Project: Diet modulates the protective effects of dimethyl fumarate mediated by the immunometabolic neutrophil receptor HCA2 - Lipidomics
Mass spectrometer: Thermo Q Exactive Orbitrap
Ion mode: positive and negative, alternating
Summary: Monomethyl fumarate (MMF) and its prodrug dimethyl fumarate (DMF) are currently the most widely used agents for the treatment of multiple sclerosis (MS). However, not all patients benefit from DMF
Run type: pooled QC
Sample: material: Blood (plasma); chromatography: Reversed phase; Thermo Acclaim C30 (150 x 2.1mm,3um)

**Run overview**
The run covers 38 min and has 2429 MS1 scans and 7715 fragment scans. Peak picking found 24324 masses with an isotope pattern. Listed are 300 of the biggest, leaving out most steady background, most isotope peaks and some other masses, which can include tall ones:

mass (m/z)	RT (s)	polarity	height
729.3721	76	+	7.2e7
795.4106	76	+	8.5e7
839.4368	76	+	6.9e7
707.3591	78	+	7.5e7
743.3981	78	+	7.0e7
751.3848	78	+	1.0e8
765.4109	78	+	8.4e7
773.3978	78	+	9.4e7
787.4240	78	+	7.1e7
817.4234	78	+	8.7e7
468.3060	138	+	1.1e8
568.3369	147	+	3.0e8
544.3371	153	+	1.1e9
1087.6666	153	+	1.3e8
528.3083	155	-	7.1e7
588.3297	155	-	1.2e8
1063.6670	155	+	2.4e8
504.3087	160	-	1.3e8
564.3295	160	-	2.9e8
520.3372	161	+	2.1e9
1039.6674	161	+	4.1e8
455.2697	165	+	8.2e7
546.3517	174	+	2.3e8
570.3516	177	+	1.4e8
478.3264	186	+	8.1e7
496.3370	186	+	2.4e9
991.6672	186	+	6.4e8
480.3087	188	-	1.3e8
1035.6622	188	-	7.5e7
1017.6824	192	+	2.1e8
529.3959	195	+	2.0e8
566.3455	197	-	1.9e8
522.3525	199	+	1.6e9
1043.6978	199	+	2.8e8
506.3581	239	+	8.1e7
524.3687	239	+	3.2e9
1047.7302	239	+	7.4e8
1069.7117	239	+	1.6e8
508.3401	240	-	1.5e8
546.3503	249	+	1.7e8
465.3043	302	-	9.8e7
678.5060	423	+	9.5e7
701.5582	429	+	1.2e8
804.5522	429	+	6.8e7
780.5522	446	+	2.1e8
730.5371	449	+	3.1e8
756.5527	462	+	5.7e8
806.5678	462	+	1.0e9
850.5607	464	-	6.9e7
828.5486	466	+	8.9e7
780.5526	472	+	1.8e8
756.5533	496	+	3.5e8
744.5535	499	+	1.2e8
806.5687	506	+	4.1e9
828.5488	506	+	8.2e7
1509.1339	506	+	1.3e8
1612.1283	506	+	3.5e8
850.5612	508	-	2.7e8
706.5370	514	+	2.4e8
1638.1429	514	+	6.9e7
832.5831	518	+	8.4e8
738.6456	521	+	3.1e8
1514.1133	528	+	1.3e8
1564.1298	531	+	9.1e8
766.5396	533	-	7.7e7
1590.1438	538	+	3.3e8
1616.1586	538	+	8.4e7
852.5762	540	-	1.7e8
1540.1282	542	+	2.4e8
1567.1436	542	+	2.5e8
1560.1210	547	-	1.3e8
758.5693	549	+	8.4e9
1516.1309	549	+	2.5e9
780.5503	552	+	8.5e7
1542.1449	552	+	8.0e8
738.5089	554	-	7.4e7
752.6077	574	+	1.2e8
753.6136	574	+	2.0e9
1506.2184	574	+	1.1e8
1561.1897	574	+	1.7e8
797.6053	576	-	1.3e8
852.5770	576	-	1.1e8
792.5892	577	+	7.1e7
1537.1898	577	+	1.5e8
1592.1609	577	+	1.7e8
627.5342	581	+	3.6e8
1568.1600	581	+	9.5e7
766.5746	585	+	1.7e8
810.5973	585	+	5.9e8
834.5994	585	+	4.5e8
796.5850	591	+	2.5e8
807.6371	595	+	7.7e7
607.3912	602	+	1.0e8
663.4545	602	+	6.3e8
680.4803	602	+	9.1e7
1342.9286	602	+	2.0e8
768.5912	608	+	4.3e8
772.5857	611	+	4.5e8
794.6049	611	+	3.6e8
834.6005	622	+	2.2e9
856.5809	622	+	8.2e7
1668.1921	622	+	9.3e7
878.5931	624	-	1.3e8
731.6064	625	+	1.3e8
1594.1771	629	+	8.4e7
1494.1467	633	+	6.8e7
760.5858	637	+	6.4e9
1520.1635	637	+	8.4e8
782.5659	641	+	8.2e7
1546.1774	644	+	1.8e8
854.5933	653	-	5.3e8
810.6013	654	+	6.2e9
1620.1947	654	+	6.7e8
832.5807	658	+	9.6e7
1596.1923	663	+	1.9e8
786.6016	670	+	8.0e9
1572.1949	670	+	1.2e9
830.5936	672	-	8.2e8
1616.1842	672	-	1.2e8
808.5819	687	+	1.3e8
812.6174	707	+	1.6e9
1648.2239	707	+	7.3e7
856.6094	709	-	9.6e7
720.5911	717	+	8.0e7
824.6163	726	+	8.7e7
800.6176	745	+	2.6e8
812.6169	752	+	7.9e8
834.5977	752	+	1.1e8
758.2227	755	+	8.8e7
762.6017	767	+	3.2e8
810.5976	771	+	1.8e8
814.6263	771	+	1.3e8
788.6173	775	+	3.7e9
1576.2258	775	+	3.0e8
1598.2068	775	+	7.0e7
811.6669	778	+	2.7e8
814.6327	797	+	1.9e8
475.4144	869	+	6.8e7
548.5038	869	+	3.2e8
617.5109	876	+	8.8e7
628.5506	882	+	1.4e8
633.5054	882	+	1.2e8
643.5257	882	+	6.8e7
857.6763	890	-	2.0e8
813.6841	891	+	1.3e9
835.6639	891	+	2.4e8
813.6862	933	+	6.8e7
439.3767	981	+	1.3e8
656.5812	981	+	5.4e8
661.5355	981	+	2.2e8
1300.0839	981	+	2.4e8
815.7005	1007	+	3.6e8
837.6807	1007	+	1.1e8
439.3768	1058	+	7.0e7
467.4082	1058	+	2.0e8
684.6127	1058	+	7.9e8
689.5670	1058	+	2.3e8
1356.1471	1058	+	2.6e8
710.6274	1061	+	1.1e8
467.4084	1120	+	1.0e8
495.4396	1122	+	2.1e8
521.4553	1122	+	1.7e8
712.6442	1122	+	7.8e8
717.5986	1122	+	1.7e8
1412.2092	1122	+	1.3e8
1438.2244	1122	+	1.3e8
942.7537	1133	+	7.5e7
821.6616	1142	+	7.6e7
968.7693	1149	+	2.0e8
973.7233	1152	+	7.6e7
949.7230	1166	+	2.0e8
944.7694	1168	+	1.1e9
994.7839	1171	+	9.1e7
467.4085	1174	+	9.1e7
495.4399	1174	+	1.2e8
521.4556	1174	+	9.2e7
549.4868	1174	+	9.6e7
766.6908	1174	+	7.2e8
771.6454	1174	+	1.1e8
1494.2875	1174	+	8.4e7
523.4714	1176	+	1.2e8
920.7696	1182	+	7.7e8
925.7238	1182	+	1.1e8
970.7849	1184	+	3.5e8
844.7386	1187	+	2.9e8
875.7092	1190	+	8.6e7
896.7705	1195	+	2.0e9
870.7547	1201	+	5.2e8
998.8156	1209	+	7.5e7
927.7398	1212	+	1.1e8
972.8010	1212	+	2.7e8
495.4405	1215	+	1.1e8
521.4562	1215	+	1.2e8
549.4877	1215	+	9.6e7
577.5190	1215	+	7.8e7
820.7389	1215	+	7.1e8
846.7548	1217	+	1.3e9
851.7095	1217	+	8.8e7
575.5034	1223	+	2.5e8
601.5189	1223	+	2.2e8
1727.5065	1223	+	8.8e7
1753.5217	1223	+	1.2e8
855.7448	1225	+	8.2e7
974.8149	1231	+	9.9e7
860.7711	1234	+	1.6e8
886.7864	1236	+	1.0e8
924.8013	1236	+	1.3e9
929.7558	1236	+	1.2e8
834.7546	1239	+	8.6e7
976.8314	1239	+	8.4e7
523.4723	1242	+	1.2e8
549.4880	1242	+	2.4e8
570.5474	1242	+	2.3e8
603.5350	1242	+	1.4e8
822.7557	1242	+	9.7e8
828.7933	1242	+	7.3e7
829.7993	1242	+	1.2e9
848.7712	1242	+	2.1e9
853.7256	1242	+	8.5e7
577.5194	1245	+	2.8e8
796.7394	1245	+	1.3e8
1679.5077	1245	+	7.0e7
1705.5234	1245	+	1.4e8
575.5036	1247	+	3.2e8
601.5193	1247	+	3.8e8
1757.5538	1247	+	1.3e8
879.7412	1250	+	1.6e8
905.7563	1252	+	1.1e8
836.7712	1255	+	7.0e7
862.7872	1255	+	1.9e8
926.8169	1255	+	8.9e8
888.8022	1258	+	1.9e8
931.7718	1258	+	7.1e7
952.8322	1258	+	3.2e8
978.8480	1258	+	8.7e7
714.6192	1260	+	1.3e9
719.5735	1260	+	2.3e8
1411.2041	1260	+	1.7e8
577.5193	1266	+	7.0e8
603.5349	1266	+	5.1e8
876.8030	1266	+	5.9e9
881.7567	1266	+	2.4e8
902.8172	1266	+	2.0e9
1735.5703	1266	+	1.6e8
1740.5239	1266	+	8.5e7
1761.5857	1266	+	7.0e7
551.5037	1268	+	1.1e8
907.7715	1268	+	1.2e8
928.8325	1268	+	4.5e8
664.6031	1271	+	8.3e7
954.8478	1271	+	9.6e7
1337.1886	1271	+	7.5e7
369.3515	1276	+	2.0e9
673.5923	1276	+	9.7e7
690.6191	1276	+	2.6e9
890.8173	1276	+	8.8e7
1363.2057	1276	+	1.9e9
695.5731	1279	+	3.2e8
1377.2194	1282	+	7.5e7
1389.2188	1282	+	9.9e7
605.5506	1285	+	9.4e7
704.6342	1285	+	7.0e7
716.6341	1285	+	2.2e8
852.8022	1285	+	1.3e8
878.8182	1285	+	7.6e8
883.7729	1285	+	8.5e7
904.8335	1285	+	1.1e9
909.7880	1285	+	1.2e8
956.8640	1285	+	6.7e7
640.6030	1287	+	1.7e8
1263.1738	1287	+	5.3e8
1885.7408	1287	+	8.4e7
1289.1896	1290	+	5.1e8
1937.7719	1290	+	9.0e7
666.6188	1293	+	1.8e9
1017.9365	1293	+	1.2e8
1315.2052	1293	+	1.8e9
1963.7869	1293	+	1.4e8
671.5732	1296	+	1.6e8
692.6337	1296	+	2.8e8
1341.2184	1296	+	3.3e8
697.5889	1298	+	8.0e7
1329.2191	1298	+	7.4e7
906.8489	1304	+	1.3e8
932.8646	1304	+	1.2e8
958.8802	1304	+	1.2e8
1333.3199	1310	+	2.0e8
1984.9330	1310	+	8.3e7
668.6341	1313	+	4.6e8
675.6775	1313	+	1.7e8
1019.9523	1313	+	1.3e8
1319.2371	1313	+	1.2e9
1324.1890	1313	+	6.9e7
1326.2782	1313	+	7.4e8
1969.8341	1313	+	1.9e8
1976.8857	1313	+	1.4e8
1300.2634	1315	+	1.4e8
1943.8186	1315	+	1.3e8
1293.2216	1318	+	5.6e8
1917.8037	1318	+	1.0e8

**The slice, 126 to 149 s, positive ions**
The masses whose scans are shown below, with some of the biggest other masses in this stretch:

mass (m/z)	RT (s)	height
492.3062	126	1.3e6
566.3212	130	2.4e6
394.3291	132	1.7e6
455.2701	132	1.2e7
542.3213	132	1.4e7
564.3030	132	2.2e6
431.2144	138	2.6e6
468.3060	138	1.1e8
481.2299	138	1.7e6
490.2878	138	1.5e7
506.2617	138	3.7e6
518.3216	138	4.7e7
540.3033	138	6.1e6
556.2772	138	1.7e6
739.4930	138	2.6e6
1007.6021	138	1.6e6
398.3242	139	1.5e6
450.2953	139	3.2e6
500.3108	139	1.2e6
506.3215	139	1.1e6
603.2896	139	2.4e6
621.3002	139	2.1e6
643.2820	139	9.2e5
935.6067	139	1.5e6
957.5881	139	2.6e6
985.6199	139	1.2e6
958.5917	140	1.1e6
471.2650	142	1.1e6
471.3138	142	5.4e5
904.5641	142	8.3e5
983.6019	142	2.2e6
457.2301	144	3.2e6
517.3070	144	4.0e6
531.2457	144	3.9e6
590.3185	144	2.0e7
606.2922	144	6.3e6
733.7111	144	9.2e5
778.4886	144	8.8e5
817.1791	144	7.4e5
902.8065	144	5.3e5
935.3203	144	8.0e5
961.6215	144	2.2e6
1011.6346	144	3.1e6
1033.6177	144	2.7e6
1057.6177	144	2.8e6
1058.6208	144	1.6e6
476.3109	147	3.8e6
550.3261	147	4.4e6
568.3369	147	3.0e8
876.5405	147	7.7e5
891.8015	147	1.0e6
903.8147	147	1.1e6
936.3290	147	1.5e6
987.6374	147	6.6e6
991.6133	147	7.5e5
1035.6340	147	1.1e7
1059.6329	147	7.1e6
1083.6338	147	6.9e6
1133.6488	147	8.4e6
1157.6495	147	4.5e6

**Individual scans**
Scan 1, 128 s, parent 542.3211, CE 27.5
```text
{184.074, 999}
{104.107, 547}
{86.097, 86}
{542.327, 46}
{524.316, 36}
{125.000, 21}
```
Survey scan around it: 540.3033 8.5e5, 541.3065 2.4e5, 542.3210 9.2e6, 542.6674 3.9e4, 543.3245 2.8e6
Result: Fragments are those of a lysophosphatidylcholine. Mass fits LPC 20:5, C28H48NO7P, as [M+H]+.
Peaks: 542.327 = C28H49NO7P+ precursor; 184.074 = C5H15NO4P+; 104.107 = C5H14NO+; 86.097 = C5H12N+

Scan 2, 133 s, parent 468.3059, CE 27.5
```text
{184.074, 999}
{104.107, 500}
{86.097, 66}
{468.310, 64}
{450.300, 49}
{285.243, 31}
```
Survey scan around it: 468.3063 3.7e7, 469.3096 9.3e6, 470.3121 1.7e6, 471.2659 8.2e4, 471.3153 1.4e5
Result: Lipid: LPC 14:0 (C22H46NO7P, [M+H]+).
Peaks: 468.310 = C22H47NO7P+ precursor; 450.300 = C22H45NO6P+ (H2O lost); 184.074 = C5H15NO4P+; 104.107 = C5H14NO+; 86.097 = C5H12N+

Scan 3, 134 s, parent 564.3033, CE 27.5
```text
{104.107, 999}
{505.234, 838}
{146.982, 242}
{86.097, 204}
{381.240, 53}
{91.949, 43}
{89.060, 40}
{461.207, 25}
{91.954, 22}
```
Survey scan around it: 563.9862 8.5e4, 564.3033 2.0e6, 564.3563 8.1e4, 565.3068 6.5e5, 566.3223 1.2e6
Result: Comes out with scan 1, and together they fit one molecule, C28H48NO7P, as [M+H]+ there and [M+Na]+ here. A weak lead: LPC 20:5, C28H48NO7P, [M+Na]+. (p = 0.50).
Peaks: 505.234 = C25H39NaO7P+ (C3H9N lost); 146.982 = C2H5NaO4P+; 104.107 = C5H14NO+; 86.097 = C5H12N+

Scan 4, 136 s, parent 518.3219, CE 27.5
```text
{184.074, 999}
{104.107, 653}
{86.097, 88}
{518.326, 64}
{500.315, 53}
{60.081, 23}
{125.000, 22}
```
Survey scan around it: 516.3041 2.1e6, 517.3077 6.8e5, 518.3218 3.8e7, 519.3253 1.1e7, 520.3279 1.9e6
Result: Lipid: LPC 18:3 (C26H48NO7P, [M+H]+).
Peaks: 518.326 = C26H49NO7P+ precursor; 500.315 = C26H47NO6P+ (H2O lost); 184.074 = C5H15NO4P+; 104.107 = C5H14NO+; 86.097 = C5H12N+

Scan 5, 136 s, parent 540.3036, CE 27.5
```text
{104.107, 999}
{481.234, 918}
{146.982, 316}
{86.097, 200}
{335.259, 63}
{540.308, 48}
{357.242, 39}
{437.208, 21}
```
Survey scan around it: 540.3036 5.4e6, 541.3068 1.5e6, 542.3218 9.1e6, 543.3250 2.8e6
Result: Comes out with scan 4, and together they fit one molecule, C26H48NO7P, as [M+H]+ there and [M+Na]+ here. So this ion is probably C26H48NNaO7P+.
Peaks: 540.308 = C26H48NNaO7P+ precursor; 481.234 = C23H39NaO7P+ (C3H9N lost); 146.982 = C2H5NaO4P+; 104.107 = C5H14NO+; 86.097 = C5H12N+

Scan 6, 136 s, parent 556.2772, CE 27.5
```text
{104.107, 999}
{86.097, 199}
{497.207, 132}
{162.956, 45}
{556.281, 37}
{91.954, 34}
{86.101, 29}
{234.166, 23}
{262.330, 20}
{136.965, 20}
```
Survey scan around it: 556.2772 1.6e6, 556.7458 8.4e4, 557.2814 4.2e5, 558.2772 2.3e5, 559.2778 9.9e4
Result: Elutes with scan 4, and together they fit one molecule, C26H48NO7P, as [M+H]+ there and [M+K]+ here. Probably LPC 18:3, C26H48NO7P, as [M+K]+. (p = 0.73).
Peaks: 556.281 = C26H48KNO7P+ precursor; 497.207 = C23H39KO7P+ (C3H9N lost); 162.956 = C2H5KO4P+; 104.107 = C5H14NO+; 86.097 = C5H12N+

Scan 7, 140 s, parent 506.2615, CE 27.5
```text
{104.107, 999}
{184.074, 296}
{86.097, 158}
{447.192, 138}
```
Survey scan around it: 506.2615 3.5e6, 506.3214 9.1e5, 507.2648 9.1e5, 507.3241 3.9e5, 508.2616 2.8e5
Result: Comes out with scan 2, and the two masses fit one molecule, C22H46NO7P, as [M+H]+ there and [M+K]+ here. A weak lead: LPC 14:0, C22H46NO7P, [M+K]+. A better scan would help confirm this. (p = 0.58).
Peaks: 447.192 = C19H37KO7P+ (C3H9N lost); 104.107 = C5H14NO+; 86.097 = C5H12N+

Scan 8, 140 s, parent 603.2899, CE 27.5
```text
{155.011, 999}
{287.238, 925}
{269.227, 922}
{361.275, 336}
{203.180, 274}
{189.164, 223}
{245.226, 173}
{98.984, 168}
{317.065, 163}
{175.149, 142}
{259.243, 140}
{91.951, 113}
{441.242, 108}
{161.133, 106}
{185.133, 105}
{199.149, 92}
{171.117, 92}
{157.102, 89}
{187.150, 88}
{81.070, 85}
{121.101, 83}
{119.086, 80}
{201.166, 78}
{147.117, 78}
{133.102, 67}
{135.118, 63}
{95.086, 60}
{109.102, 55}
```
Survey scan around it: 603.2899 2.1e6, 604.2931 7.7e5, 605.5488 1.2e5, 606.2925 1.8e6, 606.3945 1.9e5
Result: Best ion formula, uncertain: C29H48O11P+. (p = 0.69).
Peaks: 441.242 = C23H38O6P+; 361.275 = C23H37O3+; 287.238 = C20H31O+; 269.227 = C20H29+; 259.243 = C19H31+; 245.226 = C18H29+; 203.180 = C15H23+; 201.166 = C15H21+; 199.149 = C15H19+; 189.164 = C14H21+; 187.150 = C14H19+; 185.133 = C14H17+; 175.149 = C13H19+; 171.117 = C13H15+; 161.133 = C12H17+; 157.102 = C12H13+; 155.011 = C3H8O5P+; 147.117 = C11H15+; 135.118 = C10H15+; 133.102 = C10H13+; 121.101 = C9H13+; 119.086 = C9H11+; 109.102 = C8H13+; 98.984 = H4O4P+; 95.086 = C7H11+; 81.070 = C6H9+

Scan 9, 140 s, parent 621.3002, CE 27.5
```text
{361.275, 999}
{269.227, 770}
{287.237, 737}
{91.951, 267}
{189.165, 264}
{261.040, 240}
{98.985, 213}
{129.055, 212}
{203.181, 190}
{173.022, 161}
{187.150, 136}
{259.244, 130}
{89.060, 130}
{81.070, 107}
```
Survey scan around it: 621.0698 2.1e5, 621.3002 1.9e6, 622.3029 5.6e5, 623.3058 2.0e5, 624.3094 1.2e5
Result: Ranked ion formulas (unconfirmed): C29H50O12P+, score 0.15. Low-mass fragments fit 89.060 C4H9O2+, 81.070 C6H9+.

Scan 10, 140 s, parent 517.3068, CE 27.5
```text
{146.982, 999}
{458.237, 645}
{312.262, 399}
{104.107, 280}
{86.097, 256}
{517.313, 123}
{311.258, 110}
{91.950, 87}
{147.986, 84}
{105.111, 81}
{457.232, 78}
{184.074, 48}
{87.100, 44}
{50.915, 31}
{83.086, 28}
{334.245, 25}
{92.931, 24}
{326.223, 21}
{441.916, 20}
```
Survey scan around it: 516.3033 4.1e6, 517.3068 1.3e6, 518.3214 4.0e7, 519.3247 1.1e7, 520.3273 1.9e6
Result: Losses from the precursor: C3H9N to 458.237. Low-mass fragments fit 104.107 C5H14NO+, 86.097 C5H12N+. Commonly read as 104.107 (choline), though other structures fit.

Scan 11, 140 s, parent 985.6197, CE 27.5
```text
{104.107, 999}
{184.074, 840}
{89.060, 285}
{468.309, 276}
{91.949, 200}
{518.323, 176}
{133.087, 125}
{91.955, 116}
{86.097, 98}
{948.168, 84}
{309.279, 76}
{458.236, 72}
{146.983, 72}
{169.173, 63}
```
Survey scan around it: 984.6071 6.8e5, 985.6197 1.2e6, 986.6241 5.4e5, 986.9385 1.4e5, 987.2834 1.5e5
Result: Low-mass fragments fit 104.107 C5H14NO+, 89.060 C4H9O2+, 86.097 C5H12N+. Commonly read as 104.107 (choline), 89.060 (polyethylene glycol unit), though other structures fit.

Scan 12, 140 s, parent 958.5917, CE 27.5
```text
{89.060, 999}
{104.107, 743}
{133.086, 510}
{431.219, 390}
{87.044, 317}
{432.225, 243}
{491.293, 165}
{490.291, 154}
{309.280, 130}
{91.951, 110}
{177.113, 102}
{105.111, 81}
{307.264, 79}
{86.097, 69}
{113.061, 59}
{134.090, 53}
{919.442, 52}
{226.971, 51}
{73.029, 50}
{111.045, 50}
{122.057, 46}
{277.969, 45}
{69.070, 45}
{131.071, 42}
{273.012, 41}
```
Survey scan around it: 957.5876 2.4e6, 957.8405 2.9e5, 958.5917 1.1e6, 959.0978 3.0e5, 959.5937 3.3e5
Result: Ion formula C44H92N2NaO14P2+; adduct and structure open. The selected precursor is its M+1 isotope peak. (p = 0.92)

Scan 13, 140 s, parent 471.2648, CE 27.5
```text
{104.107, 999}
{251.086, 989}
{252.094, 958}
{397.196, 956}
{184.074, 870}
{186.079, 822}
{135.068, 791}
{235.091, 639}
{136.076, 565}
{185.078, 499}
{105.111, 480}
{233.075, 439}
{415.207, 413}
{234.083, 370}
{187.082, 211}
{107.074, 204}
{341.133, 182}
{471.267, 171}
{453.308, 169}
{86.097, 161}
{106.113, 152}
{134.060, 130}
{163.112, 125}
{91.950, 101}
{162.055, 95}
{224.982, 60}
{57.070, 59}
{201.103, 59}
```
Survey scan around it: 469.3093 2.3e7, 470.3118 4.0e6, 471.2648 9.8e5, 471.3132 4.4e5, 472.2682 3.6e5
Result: Low-mass fragments fit 104.107 C5H14NO+, 86.097 C5H12N+, 57.070 C4H9+. Commonly read as 104.107 (choline), though other structures fit.

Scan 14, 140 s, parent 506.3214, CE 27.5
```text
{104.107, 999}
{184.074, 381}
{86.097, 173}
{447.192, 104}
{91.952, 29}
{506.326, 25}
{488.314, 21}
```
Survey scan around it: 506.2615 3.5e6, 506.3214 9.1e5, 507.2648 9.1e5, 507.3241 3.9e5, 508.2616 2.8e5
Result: A weak lead: LPC 17:2, C25H48NO7P, [M+H]+. A better scan would help confirm this. (p = 0.91) The spectrum may be mixed.
Peaks: 506.326 = C25H49NO7P+ precursor; 184.074 = C5H15NO4P+; 104.107 = C5H14NO+; 86.097 = C5H12N+

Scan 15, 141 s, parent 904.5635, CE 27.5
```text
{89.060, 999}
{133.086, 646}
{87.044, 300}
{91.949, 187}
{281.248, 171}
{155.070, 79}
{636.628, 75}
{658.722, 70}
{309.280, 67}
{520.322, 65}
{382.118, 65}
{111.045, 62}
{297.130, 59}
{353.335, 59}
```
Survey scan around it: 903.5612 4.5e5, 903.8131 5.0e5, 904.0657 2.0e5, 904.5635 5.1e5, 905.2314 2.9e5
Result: Low-mass fragments fit 111.045 C6H7O2+, 89.060 C4H9O2+, 87.044 C4H7O2+. Commonly read as 89.060 (polyethylene glycol unit), though other structures fit. The spectrum may be mixed.

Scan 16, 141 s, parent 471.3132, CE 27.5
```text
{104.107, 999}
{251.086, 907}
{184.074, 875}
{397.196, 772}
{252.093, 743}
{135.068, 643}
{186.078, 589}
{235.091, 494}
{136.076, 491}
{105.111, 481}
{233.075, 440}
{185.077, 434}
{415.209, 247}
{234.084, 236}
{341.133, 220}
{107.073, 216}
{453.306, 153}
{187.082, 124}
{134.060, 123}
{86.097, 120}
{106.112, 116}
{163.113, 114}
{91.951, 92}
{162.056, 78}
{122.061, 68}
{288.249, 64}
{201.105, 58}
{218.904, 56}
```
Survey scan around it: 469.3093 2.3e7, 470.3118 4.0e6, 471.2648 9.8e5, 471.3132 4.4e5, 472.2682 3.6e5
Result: Low-mass fragments fit 104.107 C5H14NO+, 86.097 C5H12N+. Commonly read as 104.107 (choline), though other structures fit. The spectrum may be mixed.

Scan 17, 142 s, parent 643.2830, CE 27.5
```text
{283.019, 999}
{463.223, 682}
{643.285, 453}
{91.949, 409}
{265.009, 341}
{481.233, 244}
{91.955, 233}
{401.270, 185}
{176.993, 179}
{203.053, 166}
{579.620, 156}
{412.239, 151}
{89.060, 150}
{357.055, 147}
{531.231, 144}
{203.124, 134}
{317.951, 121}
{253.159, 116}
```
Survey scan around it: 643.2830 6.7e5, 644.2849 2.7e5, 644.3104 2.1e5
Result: A weak lead: LPI 20:4, C29H49O12P, [M+Na]+. A better scan would help confirm this. (p = 0.53).
Peaks: 643.285 = C29H49NaO12P+ precursor; 531.231 = C23H41NaO10P+; 481.233 = C23H39NaO7P+; 463.223 = C23H37NaO6P+; 357.055 = C9H19NaO11P+; 283.019 = C6H13NaO9P+; 265.009 = C6H11NaO8P+; 203.053 = C6H12NaO6+; 176.993 = C3H7NaO5P+; 89.060 = C4H9O2+

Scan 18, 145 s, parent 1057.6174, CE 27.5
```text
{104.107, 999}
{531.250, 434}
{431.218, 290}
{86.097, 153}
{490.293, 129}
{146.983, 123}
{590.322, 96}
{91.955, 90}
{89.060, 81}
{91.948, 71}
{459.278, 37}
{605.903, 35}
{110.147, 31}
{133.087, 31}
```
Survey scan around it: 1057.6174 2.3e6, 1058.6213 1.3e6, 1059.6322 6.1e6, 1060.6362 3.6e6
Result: A weak lead: LPC 18:3, C26H48NO7P, [2M+Na]+. This ion alone may not settle the call. (p = 0.51).
Peaks: 146.983 = C2H5NaO4P+; 104.107 = C5H14NO+; 86.097 = C5H12N+

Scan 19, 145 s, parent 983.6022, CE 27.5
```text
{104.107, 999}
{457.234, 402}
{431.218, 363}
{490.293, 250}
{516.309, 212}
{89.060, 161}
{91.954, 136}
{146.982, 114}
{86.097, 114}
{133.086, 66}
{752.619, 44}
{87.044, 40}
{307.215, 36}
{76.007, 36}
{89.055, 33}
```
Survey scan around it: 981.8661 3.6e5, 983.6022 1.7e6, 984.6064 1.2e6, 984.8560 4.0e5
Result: Low-mass fragments fit 104.107 C5H14NO+, 89.060 C4H9O2+, 86.097 C5H12N+. Commonly read as 104.107 (choline), 89.060 (polyethylene glycol unit), though other structures fit.

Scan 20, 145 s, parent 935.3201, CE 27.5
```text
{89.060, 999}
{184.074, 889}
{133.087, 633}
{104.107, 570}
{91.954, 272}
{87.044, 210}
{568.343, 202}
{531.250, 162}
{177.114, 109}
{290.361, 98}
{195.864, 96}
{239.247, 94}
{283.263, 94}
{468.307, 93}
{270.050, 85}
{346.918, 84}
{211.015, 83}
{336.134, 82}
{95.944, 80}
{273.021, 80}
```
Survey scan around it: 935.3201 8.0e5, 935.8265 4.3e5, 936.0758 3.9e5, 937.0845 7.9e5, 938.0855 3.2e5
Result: Low-mass fragments fit 104.107 C5H14NO+, 89.060 C4H9O2+, 87.044 C4H7O2+. Commonly read as 104.107 (choline), 89.060 (polyethylene glycol unit), though other structures fit.

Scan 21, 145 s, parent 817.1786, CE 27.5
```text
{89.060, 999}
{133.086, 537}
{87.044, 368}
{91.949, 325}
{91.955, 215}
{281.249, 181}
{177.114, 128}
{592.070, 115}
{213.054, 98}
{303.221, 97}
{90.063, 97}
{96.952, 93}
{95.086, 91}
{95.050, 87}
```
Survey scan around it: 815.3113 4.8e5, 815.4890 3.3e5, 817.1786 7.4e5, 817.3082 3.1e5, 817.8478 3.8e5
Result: Low-mass fragments fit 95.086 C7H11+, 89.060 C4H9O2+, 87.044 C4H7O2+. Commonly read as 89.060 (polyethylene glycol unit), though other structures fit.

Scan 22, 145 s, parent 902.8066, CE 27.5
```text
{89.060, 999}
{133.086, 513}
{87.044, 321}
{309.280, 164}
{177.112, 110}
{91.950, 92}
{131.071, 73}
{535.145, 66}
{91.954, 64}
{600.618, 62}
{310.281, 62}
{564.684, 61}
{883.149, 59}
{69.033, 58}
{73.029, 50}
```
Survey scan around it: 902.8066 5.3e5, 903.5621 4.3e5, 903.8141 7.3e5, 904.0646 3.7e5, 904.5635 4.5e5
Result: Low-mass fragments fit 89.060 C4H9O2+, 87.044 C4H7O2+, 73.029 C3H5O2+. Commonly read as 89.060 (polyethylene glycol unit), though other structures fit.

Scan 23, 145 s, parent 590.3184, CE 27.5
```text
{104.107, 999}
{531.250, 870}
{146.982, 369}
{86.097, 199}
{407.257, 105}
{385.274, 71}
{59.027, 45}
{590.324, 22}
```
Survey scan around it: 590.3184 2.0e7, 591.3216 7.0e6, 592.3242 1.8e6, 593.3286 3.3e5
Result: A weak lead: LPC 22:6, C30H50NO7P, [M+Na]+. (p = 0.68).
Peaks: 590.324 = C30H50NNaO7P+ precursor; 531.250 = C27H41NaO7P+ (C3H9N lost); 146.982 = C2H5NaO4P+; 104.107 = C5H14NO+; 86.097 = C5H12N+

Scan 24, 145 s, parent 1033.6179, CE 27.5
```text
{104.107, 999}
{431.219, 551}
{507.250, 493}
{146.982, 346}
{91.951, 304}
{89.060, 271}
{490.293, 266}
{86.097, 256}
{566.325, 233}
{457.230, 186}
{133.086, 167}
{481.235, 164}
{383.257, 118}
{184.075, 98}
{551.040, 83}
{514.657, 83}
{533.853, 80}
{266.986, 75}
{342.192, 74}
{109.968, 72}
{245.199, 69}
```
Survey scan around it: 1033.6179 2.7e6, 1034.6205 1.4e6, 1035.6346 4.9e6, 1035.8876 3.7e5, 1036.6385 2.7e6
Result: A weak lead: LPC 17:2, C25H48NO7P, [2M+Na]+. This ion alone may not settle the call. (p = 0.76).
Peaks: 245.199 = C14H26N2Na+; 104.107 = C5H14NO+; 86.097 = C5H12N+

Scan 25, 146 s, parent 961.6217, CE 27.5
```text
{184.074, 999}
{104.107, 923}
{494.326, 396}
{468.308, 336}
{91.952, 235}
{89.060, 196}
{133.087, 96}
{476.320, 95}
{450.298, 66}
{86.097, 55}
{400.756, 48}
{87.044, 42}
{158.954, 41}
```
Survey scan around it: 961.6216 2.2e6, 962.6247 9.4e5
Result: Low-mass fragments fit 104.107 C5H14NO+, 89.060 C4H9O2+, 86.097 C5H12N+. Commonly read as 104.107 (choline), 89.060 (polyethylene glycol unit), though other structures fit.

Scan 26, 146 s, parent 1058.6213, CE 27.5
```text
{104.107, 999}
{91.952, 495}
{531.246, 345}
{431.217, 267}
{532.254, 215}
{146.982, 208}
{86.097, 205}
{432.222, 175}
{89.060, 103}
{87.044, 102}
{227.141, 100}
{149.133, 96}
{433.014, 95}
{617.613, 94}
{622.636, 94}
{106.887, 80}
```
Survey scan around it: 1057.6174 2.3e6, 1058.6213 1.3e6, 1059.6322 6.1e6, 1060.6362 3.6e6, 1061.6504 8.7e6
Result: Low-mass fragments fit 149.133 C11H17+, 104.107 C5H14NO+, 89.060 C4H9O2+, 87.044 C4H7O2+, 86.097 C5H12N+. Commonly read as 104.107 (choline), 86.097 (leucine or isoleucine immonium), though other structures fit.

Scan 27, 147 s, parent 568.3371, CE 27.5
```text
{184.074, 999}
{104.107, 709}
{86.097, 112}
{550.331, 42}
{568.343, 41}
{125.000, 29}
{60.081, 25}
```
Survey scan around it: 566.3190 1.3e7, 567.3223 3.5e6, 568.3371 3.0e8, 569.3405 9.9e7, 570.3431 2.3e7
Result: Appears at about the same time as scan 23, and the two masses fit one molecule, C30H50NO7P, as [M+Na]+ there and [M+H]+ here. Lipid: LPC 22:6 (C30H50NO7P, [M+H]+).
Peaks: 568.343 = C30H51NO7P+ precursor; 550.331 = C30H49NO6P+ (H2O lost); 184.074 = C5H15NO4P+; 104.107 = C5H14NO+; 86.097 = C5H12N+

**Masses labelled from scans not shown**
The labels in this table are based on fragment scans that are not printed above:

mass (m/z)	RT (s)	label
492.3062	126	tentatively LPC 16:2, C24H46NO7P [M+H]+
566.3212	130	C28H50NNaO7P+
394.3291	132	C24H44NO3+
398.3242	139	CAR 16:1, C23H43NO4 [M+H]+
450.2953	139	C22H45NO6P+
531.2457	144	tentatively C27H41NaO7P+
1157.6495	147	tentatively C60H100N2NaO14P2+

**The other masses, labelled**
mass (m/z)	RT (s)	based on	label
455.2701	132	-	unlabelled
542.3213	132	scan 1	LPC 20:5, C28H48NO7P [M+H]+
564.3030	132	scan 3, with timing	probably [M+Na]+ of the molecule that gives 542.3213 (LPC 20:5)
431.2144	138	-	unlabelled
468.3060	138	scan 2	LPC 14:0, C22H46NO7P [M+H]+
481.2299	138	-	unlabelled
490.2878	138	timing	probably [M+Na]+ of the molecule that gives 468.3060 (LPC 14:0)
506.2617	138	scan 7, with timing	probably [M+K]+ of the molecule that gives 468.3060 (LPC 14:0)
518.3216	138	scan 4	LPC 18:3, C26H48NO7P [M+H]+
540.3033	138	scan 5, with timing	probably [M+Na]+ of the molecule that gives 518.3216 (LPC 18:3)
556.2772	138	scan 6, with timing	probably [M+K]+ of the molecule that gives 518.3216 (LPC 18:3)
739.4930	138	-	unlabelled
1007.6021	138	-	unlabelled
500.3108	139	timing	probably [M+H-H2O]+ of the molecule that gives 518.3216 (LPC 18:3)
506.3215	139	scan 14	tentatively LPC 17:2, C25H48NO7P [M+H]+ (the spectrum may be mixed)
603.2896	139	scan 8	tentatively C29H48O11P+
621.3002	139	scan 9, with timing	probably [M+H]+ of the molecule that gives 643.2820 (tentatively LPI 20:4)
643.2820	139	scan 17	tentatively LPI 20:4, C29H49O12P [M+Na]+
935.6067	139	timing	probably [2M+H]+ of the molecule that gives 468.3060 (LPC 14:0)
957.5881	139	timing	probably [2M+Na]+ of the molecule that gives 468.3060 (LPC 14:0)
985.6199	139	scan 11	unlabelled
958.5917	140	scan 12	perhaps an isotope peak of C44H92N2NaO14P2+
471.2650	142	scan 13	unlabelled
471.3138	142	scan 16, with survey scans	probably an isotope peak of 468.3060
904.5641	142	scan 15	unlabelled
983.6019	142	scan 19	unlabelled
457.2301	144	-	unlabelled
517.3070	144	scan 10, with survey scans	probably an isotope peak of 516.3035
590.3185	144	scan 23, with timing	probably [M+Na]+ of the molecule that gives 568.3369 (LPC 22:6)
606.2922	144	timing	probably [M+K]+ of the molecule that gives 568.3369 (LPC 22:6)
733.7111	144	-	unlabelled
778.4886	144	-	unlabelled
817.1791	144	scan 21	unlabelled
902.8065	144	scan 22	unlabelled
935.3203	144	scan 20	unlabelled
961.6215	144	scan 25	unlabelled
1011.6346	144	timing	probably [2M+H]+ of the molecule that gives 1033.6177 (tentatively LPC 17:2)
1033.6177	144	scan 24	tentatively LPC 17:2, C25H48NO7P [2M+Na]+
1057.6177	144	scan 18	tentatively LPC 18:3, C26H48NO7P [2M+Na]+
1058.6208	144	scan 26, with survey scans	probably an isotope peak of 1057.6177
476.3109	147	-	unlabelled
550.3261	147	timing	probably [M+H-H2O]+ of the molecule that gives 568.3369 (LPC 22:6)
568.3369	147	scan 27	LPC 22:6, C30H50NO7P [M+H]+
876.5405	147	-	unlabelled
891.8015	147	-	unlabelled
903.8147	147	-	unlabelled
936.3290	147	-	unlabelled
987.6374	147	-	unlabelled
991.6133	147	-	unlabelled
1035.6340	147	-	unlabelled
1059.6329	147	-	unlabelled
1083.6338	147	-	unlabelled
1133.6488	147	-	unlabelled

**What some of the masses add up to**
- At 132 s, 2 masses probably come from one molecule, LPC 20:5 (C28H48NO7P): 542.3213 [M+H]+ and 564.3030 [M+Na]+.
- At 138 s, 5 masses probably come from one molecule, LPC 14:0 (C22H46NO7P): 468.3060 [M+H]+, 490.2878 [M+Na]+, 506.2617 [M+K]+, 935.6067 [2M+H]+ and 957.5881 [2M+Na]+.
- At 138 s, 4 masses probably come from one molecule, LPC 18:3 (C26H48NO7P): 518.3216 [M+H]+, 540.3033 [M+Na]+, 556.2772 [M+K]+ and 500.3108 [M+H-H2O]+.
- At 139 s, 2 masses probably come from one molecule, tentatively LPI 20:4 (C29H49O12P): 643.2820 [M+Na]+ and 621.3002 [M+H]+.
- At 144 s, 2 masses probably come from one molecule, tentatively LPC 17:2 (C25H48NO7P): 1033.6177 [2M+Na]+ and 1011.6346 [2M+H]+.
- At 147 s, 4 masses probably come from one molecule, LPC 22:6 (C30H50NO7P): 568.3369 [M+H]+, 590.3185 [M+Na]+, 606.2922 [M+K]+ and 550.3261 [M+H-H2O]+.